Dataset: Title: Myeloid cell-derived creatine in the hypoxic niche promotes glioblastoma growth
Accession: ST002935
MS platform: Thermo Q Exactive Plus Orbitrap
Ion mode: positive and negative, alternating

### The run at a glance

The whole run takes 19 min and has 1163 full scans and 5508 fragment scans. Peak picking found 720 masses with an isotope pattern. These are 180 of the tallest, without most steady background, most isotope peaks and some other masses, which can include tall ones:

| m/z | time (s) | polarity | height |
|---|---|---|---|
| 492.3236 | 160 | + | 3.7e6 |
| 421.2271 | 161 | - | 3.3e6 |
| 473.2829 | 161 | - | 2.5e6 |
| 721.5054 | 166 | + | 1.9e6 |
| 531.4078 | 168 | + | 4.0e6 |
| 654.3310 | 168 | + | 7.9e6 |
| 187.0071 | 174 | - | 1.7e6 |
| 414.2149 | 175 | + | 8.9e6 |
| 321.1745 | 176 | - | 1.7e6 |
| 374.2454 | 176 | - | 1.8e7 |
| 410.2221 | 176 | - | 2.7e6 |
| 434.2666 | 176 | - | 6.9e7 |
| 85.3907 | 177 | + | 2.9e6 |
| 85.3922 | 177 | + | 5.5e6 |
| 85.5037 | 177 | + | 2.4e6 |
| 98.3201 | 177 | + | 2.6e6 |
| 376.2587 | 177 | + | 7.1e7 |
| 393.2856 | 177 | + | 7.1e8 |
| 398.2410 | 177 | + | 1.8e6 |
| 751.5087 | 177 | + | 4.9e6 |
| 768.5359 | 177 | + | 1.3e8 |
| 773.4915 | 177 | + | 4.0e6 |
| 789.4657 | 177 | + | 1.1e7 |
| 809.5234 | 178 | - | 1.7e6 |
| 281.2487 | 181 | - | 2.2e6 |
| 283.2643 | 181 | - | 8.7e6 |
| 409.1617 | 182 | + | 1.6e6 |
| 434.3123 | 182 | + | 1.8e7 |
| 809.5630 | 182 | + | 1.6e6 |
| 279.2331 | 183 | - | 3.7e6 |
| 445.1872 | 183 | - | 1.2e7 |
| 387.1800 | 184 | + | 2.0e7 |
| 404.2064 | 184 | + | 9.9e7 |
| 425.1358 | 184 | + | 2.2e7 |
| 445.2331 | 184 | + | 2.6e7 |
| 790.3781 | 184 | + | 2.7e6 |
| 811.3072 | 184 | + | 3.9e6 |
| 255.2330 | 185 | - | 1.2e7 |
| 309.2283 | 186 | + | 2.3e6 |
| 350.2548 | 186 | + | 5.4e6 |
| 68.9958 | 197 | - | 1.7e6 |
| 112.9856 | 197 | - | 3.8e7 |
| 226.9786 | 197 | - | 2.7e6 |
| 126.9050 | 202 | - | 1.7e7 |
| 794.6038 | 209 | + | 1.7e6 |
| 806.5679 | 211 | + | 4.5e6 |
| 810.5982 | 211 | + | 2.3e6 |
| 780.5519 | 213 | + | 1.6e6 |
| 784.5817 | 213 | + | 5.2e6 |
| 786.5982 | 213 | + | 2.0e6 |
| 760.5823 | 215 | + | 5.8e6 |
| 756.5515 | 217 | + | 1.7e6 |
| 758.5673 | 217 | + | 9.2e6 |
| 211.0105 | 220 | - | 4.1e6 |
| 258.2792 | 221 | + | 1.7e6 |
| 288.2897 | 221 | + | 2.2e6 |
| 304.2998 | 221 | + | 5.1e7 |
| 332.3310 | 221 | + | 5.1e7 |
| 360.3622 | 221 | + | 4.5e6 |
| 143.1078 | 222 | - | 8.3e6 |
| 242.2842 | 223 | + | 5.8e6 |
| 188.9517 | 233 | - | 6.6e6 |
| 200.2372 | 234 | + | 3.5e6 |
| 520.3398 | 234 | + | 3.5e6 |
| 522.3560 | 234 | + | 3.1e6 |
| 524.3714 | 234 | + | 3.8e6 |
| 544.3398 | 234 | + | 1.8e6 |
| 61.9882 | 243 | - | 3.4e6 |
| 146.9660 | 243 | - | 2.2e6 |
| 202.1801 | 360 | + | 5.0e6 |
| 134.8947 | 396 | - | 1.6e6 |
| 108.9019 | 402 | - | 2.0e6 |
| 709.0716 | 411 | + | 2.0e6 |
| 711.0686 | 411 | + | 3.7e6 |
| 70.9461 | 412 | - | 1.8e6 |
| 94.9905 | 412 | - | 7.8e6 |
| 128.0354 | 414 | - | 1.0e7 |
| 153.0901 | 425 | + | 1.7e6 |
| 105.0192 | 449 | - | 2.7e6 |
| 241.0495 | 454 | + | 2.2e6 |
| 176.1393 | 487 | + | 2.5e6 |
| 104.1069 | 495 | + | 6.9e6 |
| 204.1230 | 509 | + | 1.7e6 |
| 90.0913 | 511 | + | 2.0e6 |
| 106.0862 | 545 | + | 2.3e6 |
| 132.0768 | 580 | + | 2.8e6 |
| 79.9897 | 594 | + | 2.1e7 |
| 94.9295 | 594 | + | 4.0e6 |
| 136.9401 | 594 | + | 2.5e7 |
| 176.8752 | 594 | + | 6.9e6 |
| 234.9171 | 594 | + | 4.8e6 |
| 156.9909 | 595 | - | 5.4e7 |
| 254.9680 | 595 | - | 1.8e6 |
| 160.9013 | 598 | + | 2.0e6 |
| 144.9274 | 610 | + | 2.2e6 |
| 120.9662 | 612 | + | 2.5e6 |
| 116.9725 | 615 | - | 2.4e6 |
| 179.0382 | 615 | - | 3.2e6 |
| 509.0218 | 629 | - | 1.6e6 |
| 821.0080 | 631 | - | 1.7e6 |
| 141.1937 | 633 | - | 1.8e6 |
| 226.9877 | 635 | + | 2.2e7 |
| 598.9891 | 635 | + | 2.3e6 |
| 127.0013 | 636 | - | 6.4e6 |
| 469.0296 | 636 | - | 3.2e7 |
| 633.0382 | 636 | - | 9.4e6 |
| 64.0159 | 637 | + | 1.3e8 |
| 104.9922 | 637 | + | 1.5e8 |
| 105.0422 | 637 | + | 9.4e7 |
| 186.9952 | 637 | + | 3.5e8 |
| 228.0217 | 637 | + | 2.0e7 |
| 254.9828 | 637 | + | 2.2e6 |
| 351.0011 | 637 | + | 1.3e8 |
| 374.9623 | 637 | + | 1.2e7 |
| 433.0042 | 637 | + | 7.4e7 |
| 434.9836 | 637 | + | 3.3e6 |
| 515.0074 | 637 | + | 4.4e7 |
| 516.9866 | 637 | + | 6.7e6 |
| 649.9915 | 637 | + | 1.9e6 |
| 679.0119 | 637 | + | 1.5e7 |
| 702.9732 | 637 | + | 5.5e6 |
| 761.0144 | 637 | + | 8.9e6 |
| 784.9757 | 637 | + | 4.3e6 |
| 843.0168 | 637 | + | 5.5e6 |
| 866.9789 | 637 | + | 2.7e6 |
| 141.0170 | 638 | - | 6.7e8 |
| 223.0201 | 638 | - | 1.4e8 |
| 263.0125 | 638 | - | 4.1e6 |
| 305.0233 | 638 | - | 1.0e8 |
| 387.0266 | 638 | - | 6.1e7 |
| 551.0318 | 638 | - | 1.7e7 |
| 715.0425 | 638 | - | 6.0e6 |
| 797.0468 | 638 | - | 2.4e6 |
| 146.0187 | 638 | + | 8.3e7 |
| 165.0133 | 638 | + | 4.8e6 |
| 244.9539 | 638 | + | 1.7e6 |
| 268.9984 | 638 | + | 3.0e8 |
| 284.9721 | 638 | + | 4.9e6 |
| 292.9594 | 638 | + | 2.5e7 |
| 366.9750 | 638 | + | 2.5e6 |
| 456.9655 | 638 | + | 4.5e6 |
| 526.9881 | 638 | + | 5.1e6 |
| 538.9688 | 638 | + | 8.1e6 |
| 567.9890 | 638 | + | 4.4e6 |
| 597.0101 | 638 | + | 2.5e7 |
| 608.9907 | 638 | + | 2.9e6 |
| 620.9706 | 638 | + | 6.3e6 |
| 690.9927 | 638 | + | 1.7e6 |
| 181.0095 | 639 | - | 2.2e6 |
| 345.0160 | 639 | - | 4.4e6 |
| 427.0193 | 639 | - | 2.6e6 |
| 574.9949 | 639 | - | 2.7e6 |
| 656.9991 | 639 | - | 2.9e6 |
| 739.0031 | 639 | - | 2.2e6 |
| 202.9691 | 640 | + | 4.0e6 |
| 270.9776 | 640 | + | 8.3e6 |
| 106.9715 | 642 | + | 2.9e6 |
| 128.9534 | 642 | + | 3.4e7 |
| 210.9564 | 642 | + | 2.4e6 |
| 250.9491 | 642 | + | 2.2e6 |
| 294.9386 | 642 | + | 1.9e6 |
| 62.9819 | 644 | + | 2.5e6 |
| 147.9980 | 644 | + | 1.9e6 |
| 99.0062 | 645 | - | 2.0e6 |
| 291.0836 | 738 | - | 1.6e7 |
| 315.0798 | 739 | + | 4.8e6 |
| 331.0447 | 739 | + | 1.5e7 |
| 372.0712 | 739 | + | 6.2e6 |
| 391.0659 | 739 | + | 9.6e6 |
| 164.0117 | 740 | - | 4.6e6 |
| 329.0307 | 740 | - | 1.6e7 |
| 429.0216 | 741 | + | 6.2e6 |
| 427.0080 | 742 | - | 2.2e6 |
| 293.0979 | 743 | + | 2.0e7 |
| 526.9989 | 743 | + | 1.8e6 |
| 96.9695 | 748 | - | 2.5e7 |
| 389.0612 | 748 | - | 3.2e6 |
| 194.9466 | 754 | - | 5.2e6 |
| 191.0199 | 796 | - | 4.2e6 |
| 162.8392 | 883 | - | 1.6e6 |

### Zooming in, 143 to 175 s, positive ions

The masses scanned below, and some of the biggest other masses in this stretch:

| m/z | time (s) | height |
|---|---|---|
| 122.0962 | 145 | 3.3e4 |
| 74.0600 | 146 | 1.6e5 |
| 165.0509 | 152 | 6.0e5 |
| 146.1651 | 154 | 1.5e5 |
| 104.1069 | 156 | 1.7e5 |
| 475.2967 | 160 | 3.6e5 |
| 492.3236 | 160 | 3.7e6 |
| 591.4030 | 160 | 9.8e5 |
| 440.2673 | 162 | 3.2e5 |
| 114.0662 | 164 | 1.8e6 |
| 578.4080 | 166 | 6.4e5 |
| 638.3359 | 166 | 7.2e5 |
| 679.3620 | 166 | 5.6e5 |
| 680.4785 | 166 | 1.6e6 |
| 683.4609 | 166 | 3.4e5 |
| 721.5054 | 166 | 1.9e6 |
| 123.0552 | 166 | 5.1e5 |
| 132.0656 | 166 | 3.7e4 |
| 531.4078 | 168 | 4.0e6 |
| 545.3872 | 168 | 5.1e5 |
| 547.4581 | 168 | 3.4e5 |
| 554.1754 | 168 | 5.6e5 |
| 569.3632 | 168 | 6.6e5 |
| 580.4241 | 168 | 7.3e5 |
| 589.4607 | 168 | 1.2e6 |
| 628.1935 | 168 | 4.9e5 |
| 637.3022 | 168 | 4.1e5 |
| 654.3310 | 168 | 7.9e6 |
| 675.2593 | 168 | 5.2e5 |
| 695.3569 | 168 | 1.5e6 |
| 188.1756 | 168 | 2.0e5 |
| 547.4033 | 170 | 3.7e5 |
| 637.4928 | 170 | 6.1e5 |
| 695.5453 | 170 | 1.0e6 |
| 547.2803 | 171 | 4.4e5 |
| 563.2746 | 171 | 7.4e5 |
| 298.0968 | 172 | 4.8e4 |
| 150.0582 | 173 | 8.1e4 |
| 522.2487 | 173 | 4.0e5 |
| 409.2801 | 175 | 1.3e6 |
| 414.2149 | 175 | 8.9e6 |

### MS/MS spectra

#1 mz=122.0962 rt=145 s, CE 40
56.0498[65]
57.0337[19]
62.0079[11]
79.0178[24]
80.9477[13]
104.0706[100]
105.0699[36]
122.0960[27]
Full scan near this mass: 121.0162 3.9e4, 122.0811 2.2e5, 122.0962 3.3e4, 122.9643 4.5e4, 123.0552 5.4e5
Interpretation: Composition C8H12N+; not identified further. The spectrum may be mixed.

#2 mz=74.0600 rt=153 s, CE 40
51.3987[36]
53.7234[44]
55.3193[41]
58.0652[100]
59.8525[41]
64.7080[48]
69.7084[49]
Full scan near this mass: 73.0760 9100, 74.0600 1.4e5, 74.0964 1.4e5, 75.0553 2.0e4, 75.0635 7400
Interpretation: Composition C3H8NO+; not identified further. A better scan would help confirm this. Much of the strong signal is not assigned to this ion.

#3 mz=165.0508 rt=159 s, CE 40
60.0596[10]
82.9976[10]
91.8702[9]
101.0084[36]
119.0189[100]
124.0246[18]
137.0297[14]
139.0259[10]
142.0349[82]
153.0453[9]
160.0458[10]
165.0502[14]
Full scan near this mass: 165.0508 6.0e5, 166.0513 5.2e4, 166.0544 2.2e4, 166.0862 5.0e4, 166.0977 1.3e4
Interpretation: Reads as magnesium adduct ion (MgC6H9N2O2+).

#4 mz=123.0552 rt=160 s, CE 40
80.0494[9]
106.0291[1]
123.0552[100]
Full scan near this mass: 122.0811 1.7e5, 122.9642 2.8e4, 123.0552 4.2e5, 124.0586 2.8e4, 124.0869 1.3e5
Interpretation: [M+H]+ of C6H6N2O, probably Nicotinamide, NC(=O)c1cccnc1. Likely class: Pyridines and derivatives.
Chance of each structure for C6H6N2O [M+H]+:
- Nicotinamide, NC(=O)c1cccnc1: 89%
- something else: 11%
Assigned peaks:
- m/z 80.0494 C5H6N+
- m/z 106.0291 C6H4NO+
- m/z 123.0552 C6H7N2O+ precursor

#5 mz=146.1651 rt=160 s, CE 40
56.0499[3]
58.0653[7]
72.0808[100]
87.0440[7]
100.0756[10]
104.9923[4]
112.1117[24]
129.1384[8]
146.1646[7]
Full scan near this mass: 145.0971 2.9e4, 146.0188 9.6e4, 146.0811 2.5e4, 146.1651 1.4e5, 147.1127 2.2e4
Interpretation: [M+H]+ of C7H19N3; probably spermidine, NCCCCNCCCN or a near isomer.
Chance of each structure for C7H19N3 [M+H]+:
- spermidine, NCCCCNCCCN: 45%
- something else: 55%
Assigned peaks:
- m/z 58.0653 C3H8N+
- m/z 72.0808 C4H10N+
- m/z 129.1384 C7H17N2+
- m/z 146.1646 C7H20N3+ precursor

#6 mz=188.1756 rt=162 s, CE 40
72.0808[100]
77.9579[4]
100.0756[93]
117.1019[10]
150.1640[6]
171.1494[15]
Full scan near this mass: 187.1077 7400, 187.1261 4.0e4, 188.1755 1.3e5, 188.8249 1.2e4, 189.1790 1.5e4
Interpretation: [M+H]+ of C9H21N3O; probably N8-Acetylspermidine, CC(=O)NCCCCNCCCN or a near isomer. Likely class: Carboximidic acids and derivatives.
Assigned peaks:
- m/z 72.0808 C4H10N+
- m/z 100.0756 C5H10NO+
- m/z 117.1019 C5H13N2O+
- m/z 171.1494 C9H19N2O+

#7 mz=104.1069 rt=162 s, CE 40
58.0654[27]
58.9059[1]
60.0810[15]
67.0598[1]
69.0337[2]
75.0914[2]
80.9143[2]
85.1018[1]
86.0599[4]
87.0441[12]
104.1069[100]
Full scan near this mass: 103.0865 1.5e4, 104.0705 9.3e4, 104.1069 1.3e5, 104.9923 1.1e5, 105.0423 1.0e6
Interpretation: [M]+ of C5H14NO; best candidate, uncertain: Choline, C[N+](C)(C)CCO. Likely class: Organonitrogen compounds.
Chance of each structure for C5H14NO [M]+:
- Choline, C[N+](C)(C)CCO: 58%
- something else: 42%
Assigned peaks:
- m/z 58.0654 C3H8N+
- m/z 60.0810 C3H10N+
- m/z 104.1069 C5H14NO+ precursor

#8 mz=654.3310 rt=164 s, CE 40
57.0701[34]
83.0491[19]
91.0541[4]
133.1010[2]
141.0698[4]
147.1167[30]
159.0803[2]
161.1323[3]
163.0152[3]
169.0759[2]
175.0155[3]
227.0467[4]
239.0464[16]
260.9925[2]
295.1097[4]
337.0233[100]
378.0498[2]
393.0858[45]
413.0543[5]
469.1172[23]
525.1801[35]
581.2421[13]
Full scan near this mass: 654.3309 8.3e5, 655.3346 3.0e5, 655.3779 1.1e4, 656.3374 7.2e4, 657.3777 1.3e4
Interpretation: Best ion formula, uncertain: C33H54NO8P2+.
Chance of each structure for C33H50O8P2 [M+NH4]+:
- CC(C)(C)c1ccc(OP2(=O)OCC3(CO2)COP(=O)(Oc2ccc(C(C)(C)C)cc2C(C)(C)C)OC3)c(C(C)(C)C)c1: 35%
- something else: 65%
Assigned peaks:
- m/z 57.0701 C4H9+
- m/z 83.0491 C5H7O+
- m/z 147.1167 C11H15+
- m/z 239.0464 C11H12O4P+
- m/z 337.0233 C11H15O8P2+
- m/z 393.0858 C15H23O8P2+
- m/z 413.0543 C17H19O8P2+
- m/z 469.1172 C21H27O8P2+
- m/z 525.1801 C25H35O8P2+
- m/z 581.2421 C29H43O8P2+

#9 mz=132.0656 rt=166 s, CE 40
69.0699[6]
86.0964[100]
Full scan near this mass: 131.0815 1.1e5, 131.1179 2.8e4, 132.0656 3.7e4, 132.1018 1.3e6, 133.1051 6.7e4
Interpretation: Best ion formula, uncertain: C5H10NO3+. This spectrum alone may not be enough to confirm it. Much of the strong signal is not assigned to this ion. The spectrum may be mixed.

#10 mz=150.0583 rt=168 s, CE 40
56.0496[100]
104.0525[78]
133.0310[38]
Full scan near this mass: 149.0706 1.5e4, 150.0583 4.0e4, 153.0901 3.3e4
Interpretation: C5H12NO2S+; most likely C5H11NO2S as [M+H]+. No structure assigned. Likely class: Carboxylic acids and derivatives.
Chance of each structure for C5H11NO2S [M+H]+:
- Methionine, CSCCC(N)C(=O)O: 41%
- 1-(2-aminoethylsulfanyl)ethyl formate, CC(OC=O)SCCN: 5%
- something else: 54%
Assigned peaks:
- m/z 56.0496 C3H6N+
- m/z 104.0525 C4H10NS+
- m/z 133.0310 C5H9O2S+

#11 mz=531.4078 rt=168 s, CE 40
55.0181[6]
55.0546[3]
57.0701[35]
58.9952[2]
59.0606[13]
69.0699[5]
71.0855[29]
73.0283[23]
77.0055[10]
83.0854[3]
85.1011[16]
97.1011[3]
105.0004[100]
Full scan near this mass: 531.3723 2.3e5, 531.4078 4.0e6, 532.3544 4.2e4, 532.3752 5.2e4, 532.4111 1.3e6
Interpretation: [M+H]+ of C30H58O5S; probably CCCCCCCCCCCCOC(=O)CCSCCC(=O)OCCCCCCC(O)CCCCC or a near isomer. Likely class: Carboxylic acids and derivatives.
Assigned peaks:
- m/z 55.0181 C3H3O+
- m/z 57.0701 C4H9+
- m/z 69.0699 C5H9+
- m/z 71.0855 C5H11+
- m/z 73.0283 C3H5O2+
- m/z 77.0055 C2H5OS+
- m/z 85.1011 C6H13+
- m/z 105.0004 C3H5O2S+

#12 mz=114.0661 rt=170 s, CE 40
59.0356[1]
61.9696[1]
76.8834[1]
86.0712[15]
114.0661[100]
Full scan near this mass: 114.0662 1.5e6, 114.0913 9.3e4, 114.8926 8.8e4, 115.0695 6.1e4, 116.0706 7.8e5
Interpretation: C4H8N3O+; most likely C4H7N3O as [M+H]+. No structure assigned.
Chance of each structure for C4H7N3O [M+H]+:
- Creatinine, CN1CC(=O)NC1=N: 11%
- something else: 89%
Assigned peaks:
- m/z 86.0712 C3H8N3+
- m/z 114.0661 C4H8N3O+ precursor

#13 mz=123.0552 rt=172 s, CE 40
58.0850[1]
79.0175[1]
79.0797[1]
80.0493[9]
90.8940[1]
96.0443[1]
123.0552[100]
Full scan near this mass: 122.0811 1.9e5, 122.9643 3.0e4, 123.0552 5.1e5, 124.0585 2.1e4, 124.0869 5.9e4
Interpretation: [M+H]+ of C6H6N2O; best candidate, uncertain: Nicotinamide, NC(=O)c1cccnc1.
Chance of each structure for C6H6N2O [M+H]+:
- Nicotinamide, NC(=O)c1cccnc1: 61%
- Isonicotinamide, NC(=O)c1ccncc1: 31%
- something else: 8%
Assigned peaks:
- m/z 79.0175 C5H3O+
- m/z 80.0493 C5H6N+
- m/z 96.0443 C5H6NO+
- m/z 123.0552 C6H7N2O+ precursor

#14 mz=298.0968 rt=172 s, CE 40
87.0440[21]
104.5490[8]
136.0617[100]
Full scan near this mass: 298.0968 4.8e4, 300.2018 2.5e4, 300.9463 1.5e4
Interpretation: [M+H]+ of C11H15N5O3S; probably 5'-methylthioadenosine, CSCC1OC(n2cnc3c(N)ncnc32)C(O)C1O or a near isomer.
Chance of each structure for C11H15N5O3S [M+H]+:
- 5'-methylthioadenosine, CSCC1OC(n2cnc3c(N)ncnc32)C(O)C1O: 22%
- something else: 78%
Assigned peaks:
- m/z 87.0440 C4H7O2+
- m/z 136.0617 C5H6N5+

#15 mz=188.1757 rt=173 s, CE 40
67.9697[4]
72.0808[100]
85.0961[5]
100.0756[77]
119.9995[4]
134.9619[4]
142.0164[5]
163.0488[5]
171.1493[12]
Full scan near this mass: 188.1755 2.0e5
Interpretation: [M+H]+ of C9H21N3O; a weak lead is N8-Acetylspermidine, CC(=O)NCCCCNCCCN or something close to it.
Assigned peaks:
- m/z 72.0808 C4H10N+
- m/z 100.0756 C5H10NO+
- m/z 171.1493 C9H19N2O+

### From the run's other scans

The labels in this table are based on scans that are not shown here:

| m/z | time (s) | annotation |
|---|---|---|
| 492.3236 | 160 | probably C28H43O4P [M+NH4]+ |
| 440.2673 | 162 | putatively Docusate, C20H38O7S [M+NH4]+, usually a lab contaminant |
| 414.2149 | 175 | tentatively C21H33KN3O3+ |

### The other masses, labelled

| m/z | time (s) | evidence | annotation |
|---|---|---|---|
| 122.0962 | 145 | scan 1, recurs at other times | probably C8H12N+ (the spectrum may be mixed) (perhaps background, or a peak's tail) |
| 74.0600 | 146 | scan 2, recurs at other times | probably C3H8NO+ (the spectrum may be mixed) (perhaps background, or a peak's tail) |
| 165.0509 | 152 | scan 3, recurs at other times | probably a magnesium adduct ion (perhaps background, or a peak's tail) |
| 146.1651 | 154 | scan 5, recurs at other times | likely spermidine or an isomer, C7H19N3 [M+H]+ (perhaps background, or a peak's tail) |
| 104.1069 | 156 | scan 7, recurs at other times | tentatively Choline, C5H14NO [M]+ (perhaps background, or a peak's tail) |
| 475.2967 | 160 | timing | probably [M+H]+ of the molecule that gives 492.3236 (C28H43O4P) |
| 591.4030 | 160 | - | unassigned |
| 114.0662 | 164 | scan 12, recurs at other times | probably C4H7N3O [M+H]+ (perhaps background, or a peak's tail) |
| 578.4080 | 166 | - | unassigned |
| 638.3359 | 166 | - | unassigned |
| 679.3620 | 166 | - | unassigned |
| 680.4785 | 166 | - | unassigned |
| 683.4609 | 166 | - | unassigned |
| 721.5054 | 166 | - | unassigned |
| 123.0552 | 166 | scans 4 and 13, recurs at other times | likely Nicotinamide, C6H6N2O [M+H]+ (perhaps background, or a peak's tail) |
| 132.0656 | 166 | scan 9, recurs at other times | tentatively C5H10NO3+ (the spectrum may be mixed) (perhaps background, or a peak's tail) |
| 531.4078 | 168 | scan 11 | likely CCCCCCCCCCCCOC(=O)CCSCCC(=O)OCCCCCCC(O)CCCCC or an isomer, C30H58O5S [M+H]+, usually a lab contaminant |
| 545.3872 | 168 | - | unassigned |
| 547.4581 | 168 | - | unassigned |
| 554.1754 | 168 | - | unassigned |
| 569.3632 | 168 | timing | probably [M+K]+ of the molecule that gives 531.4078 (likely CCCCCCCCCCCCOC(=O)CCSCCC(=O)OCCCCCCC(O)CCCCC or an isomer), usually a lab contaminant |
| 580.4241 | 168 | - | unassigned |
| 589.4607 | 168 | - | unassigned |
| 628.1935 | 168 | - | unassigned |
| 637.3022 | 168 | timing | probably [M+H]+ of the molecule that gives 654.3310 (tentatively C33H50O8P2) |
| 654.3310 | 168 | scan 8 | tentatively C33H54NO8P2+, which with 637.3022 and 675.2593 fits [M+NH4]+ of C33H50O8P2 |
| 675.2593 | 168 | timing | probably [M+K]+ of the molecule that gives 654.3310 (tentatively C33H50O8P2) |
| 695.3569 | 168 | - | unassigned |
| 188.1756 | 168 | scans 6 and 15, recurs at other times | likely N8-Acetylspermidine or an isomer, C9H21N3O [M+H]+ (perhaps background, or a peak's tail) |
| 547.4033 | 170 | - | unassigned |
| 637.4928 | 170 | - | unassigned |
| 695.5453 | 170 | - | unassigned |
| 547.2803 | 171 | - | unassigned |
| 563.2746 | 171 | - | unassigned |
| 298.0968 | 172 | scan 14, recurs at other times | likely 5'-methylthioadenosine or an isomer, C11H15N5O3S [M+H]+ (perhaps background, or a peak's tail) |
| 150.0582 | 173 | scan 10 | probably C5H11NO2S [M+H]+ |
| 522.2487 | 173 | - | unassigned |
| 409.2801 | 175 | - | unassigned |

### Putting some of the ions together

- At 160 s, 2 masses probably come from one molecule, C28H43O4P: 492.3236 [M+NH4]+ and 475.2967 [M+H]+.
- At 168 s, 2 masses probably come from one molecule, likely CCCCCCCCCCCCOC(=O)CCSCCC(=O)OCCCCCCC(O)CCCCC or an isomer (C30H58O5S), usually a lab contaminant: 531.4078 [M+H]+ and 569.3632 [M+K]+.
- At 168 s, 3 masses probably come from one molecule, C33H50O8P2: 654.3310 [M+NH4]+, 637.3022 [M+H]+ and 675.2593 [M+K]+.